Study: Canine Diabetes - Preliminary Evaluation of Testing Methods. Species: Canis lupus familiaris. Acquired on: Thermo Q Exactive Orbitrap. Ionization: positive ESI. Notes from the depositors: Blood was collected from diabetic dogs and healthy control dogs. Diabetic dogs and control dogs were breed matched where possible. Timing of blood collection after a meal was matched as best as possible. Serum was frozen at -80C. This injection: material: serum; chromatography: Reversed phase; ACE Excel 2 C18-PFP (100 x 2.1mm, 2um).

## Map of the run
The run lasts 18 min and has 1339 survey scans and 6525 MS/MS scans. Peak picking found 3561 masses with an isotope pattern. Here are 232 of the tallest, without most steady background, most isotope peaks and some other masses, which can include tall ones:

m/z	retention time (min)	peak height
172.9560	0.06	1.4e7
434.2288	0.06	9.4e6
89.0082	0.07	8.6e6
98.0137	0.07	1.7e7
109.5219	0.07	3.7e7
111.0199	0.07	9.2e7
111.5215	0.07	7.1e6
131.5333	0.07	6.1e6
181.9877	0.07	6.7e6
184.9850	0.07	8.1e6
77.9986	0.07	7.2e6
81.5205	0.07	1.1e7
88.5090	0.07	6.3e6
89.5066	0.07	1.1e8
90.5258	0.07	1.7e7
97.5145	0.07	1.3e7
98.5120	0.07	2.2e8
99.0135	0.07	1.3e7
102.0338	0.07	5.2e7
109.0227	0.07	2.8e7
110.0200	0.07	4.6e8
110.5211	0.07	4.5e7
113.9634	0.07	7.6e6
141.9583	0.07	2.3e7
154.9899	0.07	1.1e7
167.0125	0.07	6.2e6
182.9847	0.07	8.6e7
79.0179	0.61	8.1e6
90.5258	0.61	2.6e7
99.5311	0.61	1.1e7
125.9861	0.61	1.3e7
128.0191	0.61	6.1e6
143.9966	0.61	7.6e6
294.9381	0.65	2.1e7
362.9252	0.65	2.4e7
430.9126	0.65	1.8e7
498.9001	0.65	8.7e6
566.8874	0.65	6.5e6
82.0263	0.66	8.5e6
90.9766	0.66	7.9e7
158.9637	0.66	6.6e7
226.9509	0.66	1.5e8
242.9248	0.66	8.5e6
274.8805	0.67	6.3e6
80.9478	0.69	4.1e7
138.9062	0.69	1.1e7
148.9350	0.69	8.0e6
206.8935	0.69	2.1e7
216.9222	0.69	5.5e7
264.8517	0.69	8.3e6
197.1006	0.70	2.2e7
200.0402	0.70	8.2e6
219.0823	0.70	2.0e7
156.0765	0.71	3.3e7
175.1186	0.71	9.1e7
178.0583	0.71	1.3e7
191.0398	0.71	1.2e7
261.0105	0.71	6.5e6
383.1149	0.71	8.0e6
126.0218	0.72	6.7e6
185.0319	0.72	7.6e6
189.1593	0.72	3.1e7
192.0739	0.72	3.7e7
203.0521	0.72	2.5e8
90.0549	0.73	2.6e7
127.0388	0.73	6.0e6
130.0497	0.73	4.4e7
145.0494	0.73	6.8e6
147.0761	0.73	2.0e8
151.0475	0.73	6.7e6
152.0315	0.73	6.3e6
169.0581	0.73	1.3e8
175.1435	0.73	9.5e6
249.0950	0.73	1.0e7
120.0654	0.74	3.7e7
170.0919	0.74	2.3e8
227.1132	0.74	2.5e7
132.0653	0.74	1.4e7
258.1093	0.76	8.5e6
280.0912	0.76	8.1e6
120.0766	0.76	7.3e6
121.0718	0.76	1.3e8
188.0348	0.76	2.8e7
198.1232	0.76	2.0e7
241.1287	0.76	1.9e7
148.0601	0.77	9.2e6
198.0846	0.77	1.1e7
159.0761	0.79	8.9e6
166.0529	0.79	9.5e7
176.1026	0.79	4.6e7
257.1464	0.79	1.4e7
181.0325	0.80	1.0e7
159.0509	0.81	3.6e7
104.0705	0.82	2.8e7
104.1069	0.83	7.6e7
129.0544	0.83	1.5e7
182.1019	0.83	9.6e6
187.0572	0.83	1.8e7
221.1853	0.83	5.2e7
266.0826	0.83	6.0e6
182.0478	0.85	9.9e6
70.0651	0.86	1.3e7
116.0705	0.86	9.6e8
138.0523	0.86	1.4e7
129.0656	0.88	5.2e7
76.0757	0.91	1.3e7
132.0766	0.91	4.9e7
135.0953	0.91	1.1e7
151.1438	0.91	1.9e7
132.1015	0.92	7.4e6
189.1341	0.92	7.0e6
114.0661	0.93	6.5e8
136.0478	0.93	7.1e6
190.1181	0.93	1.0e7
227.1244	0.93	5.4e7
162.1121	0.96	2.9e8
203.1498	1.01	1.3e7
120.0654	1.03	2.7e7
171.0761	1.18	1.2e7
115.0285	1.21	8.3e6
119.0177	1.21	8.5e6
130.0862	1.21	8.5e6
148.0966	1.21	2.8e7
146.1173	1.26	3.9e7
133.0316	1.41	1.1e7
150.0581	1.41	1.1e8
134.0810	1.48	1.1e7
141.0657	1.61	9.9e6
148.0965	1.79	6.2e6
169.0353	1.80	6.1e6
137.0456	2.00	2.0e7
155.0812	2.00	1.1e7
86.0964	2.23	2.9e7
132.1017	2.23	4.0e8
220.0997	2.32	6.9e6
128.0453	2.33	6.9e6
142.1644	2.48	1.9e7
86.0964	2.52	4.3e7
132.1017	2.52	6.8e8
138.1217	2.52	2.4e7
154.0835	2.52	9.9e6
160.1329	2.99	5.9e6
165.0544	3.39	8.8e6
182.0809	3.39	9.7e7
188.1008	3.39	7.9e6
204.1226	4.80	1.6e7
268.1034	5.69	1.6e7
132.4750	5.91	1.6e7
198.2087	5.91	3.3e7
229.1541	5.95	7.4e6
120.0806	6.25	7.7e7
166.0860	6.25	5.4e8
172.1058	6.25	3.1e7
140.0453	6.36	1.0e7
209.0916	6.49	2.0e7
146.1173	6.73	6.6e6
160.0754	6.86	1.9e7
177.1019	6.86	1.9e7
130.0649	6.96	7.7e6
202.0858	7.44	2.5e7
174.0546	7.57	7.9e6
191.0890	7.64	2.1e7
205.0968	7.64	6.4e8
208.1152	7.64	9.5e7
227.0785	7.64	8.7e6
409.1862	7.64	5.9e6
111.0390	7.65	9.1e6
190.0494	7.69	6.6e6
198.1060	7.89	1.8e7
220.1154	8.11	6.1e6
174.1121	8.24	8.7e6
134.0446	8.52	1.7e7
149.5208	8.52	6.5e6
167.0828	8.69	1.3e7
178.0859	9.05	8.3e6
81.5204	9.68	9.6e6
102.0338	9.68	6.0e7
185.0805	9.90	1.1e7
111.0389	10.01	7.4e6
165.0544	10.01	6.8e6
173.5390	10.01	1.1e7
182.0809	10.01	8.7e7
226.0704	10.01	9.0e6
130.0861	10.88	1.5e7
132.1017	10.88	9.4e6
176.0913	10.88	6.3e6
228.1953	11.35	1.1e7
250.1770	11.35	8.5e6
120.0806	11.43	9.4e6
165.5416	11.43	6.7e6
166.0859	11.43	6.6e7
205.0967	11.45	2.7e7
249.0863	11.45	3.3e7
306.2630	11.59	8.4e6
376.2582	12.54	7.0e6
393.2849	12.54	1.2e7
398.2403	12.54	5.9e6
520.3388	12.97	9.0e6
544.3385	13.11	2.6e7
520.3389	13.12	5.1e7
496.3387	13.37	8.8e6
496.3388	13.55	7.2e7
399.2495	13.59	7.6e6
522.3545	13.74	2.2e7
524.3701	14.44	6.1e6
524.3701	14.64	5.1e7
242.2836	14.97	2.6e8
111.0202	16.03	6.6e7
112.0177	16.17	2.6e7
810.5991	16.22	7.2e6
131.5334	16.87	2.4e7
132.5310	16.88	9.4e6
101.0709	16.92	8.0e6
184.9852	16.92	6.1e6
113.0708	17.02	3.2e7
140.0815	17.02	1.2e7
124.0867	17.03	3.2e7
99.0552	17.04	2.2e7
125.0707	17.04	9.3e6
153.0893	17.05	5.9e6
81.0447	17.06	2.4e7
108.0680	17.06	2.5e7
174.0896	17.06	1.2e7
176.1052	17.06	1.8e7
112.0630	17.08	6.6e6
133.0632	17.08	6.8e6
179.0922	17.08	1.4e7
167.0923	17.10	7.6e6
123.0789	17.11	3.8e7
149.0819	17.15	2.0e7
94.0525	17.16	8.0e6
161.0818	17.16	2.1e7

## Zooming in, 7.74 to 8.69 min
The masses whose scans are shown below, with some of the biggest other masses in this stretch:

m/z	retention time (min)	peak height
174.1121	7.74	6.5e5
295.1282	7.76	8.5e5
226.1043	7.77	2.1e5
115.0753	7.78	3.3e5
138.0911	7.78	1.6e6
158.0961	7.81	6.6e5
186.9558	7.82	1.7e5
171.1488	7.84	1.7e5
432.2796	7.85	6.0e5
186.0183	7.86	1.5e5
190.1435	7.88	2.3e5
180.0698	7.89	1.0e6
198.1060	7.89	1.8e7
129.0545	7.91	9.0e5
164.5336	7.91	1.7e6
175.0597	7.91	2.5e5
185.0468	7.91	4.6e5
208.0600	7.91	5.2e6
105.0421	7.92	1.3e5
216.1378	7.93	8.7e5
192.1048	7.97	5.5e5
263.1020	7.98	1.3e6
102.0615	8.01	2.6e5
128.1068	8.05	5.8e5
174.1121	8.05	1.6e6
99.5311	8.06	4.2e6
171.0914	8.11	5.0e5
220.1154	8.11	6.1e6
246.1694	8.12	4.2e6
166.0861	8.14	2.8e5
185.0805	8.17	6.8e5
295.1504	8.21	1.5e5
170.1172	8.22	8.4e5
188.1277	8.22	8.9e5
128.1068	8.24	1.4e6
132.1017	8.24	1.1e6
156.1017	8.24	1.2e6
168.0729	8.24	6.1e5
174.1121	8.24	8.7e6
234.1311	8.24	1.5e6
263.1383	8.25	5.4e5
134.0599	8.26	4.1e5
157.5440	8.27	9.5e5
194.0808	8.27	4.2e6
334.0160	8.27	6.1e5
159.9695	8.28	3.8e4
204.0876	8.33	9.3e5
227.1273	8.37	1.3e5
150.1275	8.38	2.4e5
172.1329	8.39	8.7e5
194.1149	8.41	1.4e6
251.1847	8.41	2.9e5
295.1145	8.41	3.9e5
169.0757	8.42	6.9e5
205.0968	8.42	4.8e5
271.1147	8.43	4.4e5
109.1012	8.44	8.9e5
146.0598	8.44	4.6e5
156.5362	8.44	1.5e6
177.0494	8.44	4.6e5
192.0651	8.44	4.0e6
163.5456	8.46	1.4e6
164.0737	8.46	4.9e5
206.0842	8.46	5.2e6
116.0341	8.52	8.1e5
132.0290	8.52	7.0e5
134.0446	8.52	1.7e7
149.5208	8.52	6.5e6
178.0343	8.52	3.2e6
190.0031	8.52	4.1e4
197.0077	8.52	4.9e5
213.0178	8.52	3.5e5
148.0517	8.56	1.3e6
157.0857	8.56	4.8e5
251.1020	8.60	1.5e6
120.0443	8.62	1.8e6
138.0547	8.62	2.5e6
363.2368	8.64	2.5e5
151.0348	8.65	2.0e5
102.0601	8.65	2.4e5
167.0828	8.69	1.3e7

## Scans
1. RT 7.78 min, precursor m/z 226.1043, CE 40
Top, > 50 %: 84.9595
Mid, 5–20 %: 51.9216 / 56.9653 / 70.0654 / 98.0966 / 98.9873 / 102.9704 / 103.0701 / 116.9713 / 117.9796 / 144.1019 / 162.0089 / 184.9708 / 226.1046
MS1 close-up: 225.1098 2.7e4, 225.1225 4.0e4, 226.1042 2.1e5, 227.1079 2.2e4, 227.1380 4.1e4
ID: No confident formula. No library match.

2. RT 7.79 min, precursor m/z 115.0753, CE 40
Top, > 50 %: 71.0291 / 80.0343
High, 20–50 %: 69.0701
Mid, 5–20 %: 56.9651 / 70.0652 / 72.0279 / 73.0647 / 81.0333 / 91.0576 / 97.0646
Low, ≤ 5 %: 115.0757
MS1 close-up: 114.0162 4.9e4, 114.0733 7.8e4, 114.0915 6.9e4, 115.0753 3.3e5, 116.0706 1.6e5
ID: Precursor loses CH2O2 to 69.0701. No confident formula. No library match.

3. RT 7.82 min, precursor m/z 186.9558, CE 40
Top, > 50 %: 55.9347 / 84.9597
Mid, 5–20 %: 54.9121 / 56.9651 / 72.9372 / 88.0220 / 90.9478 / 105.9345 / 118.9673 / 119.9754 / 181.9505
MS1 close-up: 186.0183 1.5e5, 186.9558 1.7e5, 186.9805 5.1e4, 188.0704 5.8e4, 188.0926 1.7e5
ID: Reads as inorganic or metal-containing ion.

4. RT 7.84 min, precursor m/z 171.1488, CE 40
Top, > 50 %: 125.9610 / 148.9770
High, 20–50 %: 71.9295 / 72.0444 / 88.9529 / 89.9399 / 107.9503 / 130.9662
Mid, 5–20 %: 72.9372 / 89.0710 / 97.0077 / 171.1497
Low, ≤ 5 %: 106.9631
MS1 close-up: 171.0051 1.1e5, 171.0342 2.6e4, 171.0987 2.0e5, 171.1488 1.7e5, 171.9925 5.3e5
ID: Ion formula probably C9H19N2O+. Much of the strong signal is not assigned to this ion. The spectrum may be mixed.

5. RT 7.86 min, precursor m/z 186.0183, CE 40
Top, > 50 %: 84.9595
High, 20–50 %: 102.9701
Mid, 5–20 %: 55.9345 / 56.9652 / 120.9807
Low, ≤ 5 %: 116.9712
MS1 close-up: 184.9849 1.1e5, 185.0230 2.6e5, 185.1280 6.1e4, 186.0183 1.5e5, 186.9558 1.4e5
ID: Reads as inorganic or metal-containing ion.

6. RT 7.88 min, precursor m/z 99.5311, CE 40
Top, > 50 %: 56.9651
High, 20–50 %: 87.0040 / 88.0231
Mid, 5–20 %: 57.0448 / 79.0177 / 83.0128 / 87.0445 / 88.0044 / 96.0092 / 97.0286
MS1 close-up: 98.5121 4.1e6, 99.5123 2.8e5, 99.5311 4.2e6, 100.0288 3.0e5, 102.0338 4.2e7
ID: No confident formula. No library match.

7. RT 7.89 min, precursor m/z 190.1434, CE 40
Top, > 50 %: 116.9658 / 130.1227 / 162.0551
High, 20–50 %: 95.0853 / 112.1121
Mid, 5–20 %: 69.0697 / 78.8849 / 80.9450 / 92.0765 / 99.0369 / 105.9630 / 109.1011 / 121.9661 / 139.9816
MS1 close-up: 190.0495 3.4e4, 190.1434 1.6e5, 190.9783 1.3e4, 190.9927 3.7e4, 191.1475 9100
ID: Ion formula probably C9H20NO3+. Much of the strong signal is not assigned to this ion.

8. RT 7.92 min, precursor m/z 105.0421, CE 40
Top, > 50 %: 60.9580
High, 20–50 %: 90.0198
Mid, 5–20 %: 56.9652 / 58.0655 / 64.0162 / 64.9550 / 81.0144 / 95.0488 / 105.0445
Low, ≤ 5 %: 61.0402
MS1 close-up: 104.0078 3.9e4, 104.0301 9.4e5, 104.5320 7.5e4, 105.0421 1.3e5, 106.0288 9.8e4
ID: The ion is C4H6N2Na+. Another ion of the same compound would help confirm this. Much of the strong signal is not assigned to this ion.

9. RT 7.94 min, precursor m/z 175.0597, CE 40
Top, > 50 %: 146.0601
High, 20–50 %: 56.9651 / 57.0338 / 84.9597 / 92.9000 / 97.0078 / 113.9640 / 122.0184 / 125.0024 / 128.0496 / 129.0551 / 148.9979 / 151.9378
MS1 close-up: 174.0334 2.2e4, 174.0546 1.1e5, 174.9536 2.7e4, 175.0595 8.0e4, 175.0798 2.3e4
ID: Ion formula probably C7H11O5+. Much of the strong signal is not assigned to this ion.

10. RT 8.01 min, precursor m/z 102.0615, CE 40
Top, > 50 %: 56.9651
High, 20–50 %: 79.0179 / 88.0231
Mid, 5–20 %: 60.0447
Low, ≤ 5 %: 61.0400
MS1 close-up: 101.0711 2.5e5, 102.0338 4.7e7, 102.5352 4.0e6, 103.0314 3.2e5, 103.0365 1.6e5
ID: No confident formula. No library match. The spectrum may be mixed.

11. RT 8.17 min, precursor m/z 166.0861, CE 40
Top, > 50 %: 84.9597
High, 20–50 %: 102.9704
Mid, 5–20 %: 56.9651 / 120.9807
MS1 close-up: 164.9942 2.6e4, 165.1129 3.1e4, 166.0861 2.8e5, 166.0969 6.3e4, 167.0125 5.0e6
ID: Ion formula probably C9H12NO2+. Much of the strong signal is not assigned to this ion.

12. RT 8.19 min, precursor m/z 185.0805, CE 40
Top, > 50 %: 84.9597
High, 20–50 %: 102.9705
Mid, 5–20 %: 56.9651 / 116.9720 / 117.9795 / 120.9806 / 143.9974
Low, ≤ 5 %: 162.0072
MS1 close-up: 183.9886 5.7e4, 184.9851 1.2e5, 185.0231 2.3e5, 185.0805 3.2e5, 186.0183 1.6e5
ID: Ion formula probably C9H13O4+. Much of the strong signal is not assigned to this ion. The spectrum may be mixed.

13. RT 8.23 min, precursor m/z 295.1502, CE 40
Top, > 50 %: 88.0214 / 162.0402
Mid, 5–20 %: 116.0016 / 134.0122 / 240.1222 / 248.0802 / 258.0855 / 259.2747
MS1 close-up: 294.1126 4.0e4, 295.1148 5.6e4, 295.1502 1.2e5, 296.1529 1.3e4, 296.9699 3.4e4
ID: Ranked ion formulas (unconfirmed): C12H27N2O2S2+, score 0.34. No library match.

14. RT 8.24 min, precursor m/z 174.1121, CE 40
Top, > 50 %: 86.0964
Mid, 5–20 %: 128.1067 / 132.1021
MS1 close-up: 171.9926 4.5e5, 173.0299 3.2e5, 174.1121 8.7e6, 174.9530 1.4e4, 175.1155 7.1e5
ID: Tentatively N-acetyl-l-leucine, CC(=O)NC(CC(C)C)C(=O)O or a related isomer (C8H15NO3, [M+H]+). Class: Carboxylic acids and derivatives.
Fragment ions: 86.0964 C5H12N+ (loss of C3H4O3) | 128.1067 C7H14NO+ (loss of CH2O2) | 132.1021 C6H14NO2+ (loss of C2H2O)

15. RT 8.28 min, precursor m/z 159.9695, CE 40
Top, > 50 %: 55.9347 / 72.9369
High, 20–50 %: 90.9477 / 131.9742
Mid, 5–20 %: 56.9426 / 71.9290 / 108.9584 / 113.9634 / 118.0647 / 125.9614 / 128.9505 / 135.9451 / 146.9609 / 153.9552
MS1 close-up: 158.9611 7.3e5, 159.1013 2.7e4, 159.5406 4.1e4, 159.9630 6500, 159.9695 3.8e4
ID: Reads as inorganic or metal-containing ion. The spectrum may be mixed.

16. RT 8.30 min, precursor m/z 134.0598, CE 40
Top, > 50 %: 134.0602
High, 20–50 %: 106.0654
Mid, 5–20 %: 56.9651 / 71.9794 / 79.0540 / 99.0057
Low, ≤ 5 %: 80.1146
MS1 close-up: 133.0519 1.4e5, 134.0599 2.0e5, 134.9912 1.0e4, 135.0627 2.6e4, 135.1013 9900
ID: Ion C8H8NO+, likely [M+H]+ of C8H7NO; structure open.
Fragment ions: 79.0540 C6H7+ (loss of C2HNO) | 106.0654 C7H8N+ (loss of CO) | 134.0602 C8H8NO+ (precursor)
Candidates for C8H7NO [M+H]+, with the chance of each: 2-Oxindole, O=C1Cc2ccccc2N1 (0.47) | 2,6b-dihydro-1aH-oxireno[2,3-b]indole, c1ccc2c(c1)NC1OC21 (0.04) | other (0.49)

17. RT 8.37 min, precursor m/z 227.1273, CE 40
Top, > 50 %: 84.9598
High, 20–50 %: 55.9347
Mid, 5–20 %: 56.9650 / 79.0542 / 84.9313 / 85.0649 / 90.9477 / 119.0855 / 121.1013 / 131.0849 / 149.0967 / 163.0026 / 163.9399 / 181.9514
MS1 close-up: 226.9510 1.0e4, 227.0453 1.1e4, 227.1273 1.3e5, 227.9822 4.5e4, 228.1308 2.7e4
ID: Ion formula probably C12H19O4+. Much of the strong signal is not assigned to this ion.

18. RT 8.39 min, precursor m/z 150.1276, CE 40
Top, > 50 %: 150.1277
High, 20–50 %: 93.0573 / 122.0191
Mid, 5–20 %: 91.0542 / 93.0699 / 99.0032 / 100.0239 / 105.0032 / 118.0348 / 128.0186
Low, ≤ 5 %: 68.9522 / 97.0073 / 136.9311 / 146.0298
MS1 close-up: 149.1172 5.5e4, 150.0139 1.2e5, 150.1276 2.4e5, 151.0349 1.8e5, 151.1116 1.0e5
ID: Ion formula probably C10H16N+.

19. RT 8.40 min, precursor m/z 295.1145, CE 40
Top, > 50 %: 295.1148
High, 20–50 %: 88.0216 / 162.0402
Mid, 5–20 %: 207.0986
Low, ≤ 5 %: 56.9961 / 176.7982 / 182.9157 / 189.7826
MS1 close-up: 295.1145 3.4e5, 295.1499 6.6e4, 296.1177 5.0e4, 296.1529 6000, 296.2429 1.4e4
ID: Ion formula probably C13H20NaO6+. Another ion of the same compound would help confirm this.

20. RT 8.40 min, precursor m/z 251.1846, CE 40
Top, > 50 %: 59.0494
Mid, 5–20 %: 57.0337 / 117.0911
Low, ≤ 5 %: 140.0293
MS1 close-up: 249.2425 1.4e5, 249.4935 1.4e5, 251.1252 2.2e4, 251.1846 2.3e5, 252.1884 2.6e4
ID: Tentatively Tetrapropylene glycol, CC(O)COC(C)COC(C)COC(C)CO (C12H26O5, [M+H]+). Class: Organooxygen compounds.
Fragment ions: 57.0337 C3H5O+ | 59.0494 C3H7O+ (loss of C9H20O4) | 117.0911 C6H13O2+ (loss of C6H14O3)
Candidates for C12H26O5 [M+H]+, with the chance of each: Tetrapropylene glycol, CC(O)COC(C)COC(C)COC(C)CO (0.53) | CC(O)COCC(C)OC(C)COCC(C)O (0.07) | 1-[2-[2-(2-hydroxypropoxy)propoxy]propoxy]propan-2-ol, CC(O)COCC(C)OCC(C)OCC(C)O (0.06) | 3-[3-[3-(3-hydroxypropoxy)propoxy]propoxy]propan-1-ol, OCCCOCCCOCCCOCCCO (0.04) | other (0.30)

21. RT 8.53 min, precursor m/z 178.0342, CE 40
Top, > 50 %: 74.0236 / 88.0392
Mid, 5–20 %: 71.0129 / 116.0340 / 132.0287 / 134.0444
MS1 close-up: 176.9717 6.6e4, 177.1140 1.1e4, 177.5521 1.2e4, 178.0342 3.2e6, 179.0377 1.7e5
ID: The ion is C5H8NO6+. Class: Carboxylic acids and derivatives.
Fragment ions: 71.0129 C3H3O2+ (loss of C2H5NO4) | 74.0236 C2H4NO2+ (loss of C3H4O4) | 88.0392 C3H6NO2+ (loss of C2H2O4) | 116.0340 C4H6NO3+ (loss of CH2O3) | 132.0287 C4H6NO4+ (loss of CH2O2) | 134.0444 C4H8NO4+ (loss of CO2)

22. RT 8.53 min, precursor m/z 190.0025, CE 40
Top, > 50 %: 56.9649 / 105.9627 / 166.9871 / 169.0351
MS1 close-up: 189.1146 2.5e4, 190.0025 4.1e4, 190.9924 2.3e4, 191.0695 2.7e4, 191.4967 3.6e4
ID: Reads as inorganic or metal-containing ion.

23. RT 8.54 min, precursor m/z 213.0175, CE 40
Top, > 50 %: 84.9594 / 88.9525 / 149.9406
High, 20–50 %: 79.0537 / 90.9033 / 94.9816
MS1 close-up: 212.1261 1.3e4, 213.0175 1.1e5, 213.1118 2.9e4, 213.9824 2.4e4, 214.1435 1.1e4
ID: Reads as inorganic or metal-containing ion.

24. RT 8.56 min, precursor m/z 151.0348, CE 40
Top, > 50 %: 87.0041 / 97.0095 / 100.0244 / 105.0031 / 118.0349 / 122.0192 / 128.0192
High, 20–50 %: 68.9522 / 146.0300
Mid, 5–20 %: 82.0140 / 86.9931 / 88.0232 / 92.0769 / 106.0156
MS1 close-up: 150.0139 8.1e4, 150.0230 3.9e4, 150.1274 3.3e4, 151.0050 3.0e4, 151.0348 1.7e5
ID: Likely magnesium adduct ion: MgC5H7N2O2+.

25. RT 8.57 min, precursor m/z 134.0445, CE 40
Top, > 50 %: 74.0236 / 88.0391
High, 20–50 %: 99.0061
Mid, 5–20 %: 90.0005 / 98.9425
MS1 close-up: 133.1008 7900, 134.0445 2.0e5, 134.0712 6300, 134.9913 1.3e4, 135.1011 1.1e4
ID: The ion is C4H8NO4+. Class: Carboxylic acids and derivatives.
Fragment ions: 74.0236 C2H4NO2+ (loss of C2H4O2) | 88.0391 C3H6NO2+ (loss of CH2O2)
Candidates for C4H7NO4 [M+H]+, with the chance of each: Aspartic acid, NC(CC(=O)O)C(=O)O (0.14) | other (0.86)

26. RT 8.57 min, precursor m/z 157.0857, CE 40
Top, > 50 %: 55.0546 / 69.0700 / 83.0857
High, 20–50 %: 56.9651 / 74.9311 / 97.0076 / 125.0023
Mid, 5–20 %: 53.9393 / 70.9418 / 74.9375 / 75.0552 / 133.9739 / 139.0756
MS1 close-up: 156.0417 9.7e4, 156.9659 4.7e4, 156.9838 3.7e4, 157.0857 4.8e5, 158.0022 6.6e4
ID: The ion is C8H13O3+. A better scan would help confirm this.
Fragment ions: 55.0546 C4H7+ (loss of C4H6O3) | 69.0700 C5H9+ (loss of C3H4O3) | 83.0857 C6H11+ (loss of C2H2O3) | 139.0756 C8H11O2+ (loss of H2O)
Candidates, with the chance of each: Suberic acid, O=C(O)CCCCCCC(=O)O as [M+H-H2O]+ (0.17) | 3,3,5-trimethyloxane-2,6-dione, CC1CC(C)(C)C(=O)OC1=O as [M+H]+ (0.07) | 3-ethyl-3-methyloxane-2,6-dione, CCC1(C)CCC(=O)OC1=O as [M+H]+ (0.06) | 3,3-dimethyloxepane-2,7-dione, CC1(C)CCCC(=O)OC1=O as [M+H]+ (0.06) | other (0.64)

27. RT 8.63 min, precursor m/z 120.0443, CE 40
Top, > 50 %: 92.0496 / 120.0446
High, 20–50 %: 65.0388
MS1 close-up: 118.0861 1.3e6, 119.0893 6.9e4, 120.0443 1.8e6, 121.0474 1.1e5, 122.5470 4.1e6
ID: The ion is C7H6NO+.
Fragment ions: 65.0388 C5H5+ (loss of C2HNO) | 92.0496 C6H6N+ (loss of CO) | 120.0446 C7H6NO+ (precursor)

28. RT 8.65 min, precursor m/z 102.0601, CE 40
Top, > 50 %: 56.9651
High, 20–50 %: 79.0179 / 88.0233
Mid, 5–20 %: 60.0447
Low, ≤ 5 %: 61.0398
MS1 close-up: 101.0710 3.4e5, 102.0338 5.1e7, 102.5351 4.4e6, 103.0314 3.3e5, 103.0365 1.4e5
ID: No confident formula. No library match. The spectrum may be mixed.

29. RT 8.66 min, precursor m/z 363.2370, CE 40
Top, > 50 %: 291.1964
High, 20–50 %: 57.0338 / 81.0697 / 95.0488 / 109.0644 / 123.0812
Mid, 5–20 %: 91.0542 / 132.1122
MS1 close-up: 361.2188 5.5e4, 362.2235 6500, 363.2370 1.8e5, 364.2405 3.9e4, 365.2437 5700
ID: Ion C18H35O7+, likely [M+H]+ of C18H34O7; structure open.
Fragment ions: 57.0338 C3H5O+ | 81.0697 C6H9+ | 91.0542 C7H7+ | 95.0488 C6H7O+ | 109.0644 C7H9O+ | 123.0812 C8H11O+ | 291.1964 C18H27O3+

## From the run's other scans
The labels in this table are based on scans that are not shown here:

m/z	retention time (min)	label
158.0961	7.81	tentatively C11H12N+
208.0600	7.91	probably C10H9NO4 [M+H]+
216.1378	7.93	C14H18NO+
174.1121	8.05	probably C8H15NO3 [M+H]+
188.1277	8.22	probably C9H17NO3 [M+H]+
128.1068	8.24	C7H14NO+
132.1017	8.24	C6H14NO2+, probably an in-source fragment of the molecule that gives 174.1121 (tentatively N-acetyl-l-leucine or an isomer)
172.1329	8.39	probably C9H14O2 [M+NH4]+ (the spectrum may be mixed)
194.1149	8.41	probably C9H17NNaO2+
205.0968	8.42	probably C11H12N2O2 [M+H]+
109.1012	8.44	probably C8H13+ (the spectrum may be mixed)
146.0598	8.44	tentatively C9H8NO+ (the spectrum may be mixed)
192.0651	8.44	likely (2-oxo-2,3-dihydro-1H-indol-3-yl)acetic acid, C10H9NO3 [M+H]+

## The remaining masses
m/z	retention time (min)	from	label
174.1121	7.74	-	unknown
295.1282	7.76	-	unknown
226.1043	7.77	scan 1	unknown
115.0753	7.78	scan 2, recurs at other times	unknown (perhaps background, or a peak's tail)
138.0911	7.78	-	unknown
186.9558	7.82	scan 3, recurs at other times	probably an inorganic or metal-containing ion (perhaps background, or a peak's tail)
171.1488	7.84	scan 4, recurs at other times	tentatively C9H19N2O+ (the spectrum may be mixed) (perhaps background, or a peak's tail)
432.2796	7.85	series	likely an ethoxylated polymer, one of a series with steps of C2H4O
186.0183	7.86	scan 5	probably an inorganic or metal-containing ion
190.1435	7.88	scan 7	tentatively C9H20NO3+ (the spectrum may be mixed)
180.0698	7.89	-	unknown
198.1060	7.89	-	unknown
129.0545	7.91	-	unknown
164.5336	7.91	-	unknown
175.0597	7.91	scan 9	tentatively C7H11O5+ (the spectrum may be mixed)
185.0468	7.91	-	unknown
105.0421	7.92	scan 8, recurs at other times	probably C4H6N2Na+ (the spectrum may be mixed) (perhaps background, or a peak's tail)
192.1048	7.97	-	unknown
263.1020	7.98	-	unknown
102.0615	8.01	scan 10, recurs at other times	unknown (perhaps background, or a peak's tail)
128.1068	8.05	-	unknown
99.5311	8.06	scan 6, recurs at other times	unknown (perhaps background, or a peak's tail)
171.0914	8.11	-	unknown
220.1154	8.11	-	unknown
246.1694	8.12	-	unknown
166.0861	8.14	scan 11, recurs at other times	tentatively C9H12NO2+ (the spectrum may be mixed) (perhaps background, or a peak's tail)
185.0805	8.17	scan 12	tentatively C9H13O4+ (the spectrum may be mixed)
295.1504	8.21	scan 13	unknown
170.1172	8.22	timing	probably [M+H-H2O]+ of the molecule that gives 188.1277 (C9H17NO3)
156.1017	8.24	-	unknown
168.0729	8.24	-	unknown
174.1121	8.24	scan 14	tentatively N-acetyl-l-leucine or an isomer, C8H15NO3 [M+H]+
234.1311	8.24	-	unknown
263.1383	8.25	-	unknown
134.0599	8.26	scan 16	probably C8H7NO [M+H]+
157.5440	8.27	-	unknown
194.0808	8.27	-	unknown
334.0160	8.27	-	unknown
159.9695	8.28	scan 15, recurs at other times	probably an inorganic or metal-containing ion (perhaps background, or a peak's tail)
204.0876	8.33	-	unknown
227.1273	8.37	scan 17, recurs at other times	tentatively C12H19O4+ (the spectrum may be mixed) (perhaps background, or a peak's tail)
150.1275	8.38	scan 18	tentatively C10H16N+
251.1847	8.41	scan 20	tentatively Tetrapropylene glycol, C12H26O5 [M+H]+, usually a lab contaminant
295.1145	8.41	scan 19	tentatively C13H20NaO6+
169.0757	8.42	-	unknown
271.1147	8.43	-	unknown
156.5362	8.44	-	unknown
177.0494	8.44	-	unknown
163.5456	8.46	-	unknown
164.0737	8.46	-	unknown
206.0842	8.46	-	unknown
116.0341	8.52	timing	probably an in-source fragment of the molecule that gives 178.0343 (C5H8NO6+)
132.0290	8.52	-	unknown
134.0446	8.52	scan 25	C4H8NO4+
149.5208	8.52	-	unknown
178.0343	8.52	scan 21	C5H8NO6+
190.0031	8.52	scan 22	probably an inorganic or metal-containing ion
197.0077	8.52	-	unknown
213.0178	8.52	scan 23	probably an inorganic or metal-containing ion
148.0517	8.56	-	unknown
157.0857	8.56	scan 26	probably C8H13O3+
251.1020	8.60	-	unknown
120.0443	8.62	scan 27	C7H6NO+
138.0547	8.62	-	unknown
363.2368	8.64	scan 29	probably C18H34O7 [M+H]+
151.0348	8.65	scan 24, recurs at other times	probably a magnesium adduct ion (perhaps background, or a peak's tail)
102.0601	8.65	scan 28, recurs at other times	unknown (perhaps background, or a peak's tail)
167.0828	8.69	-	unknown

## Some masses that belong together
- At 8.22 min, 2 masses probably come from one molecule, C9H17NO3: 188.1277 [M+H]+ and 170.1172 [M+H-H2O]+.
- At 8.24 min, 2 masses probably come from one molecule, tentatively N-acetyl-l-leucine or an isomer (C8H15NO3): 174.1121 [M+H]+ and 132.1017 fragment.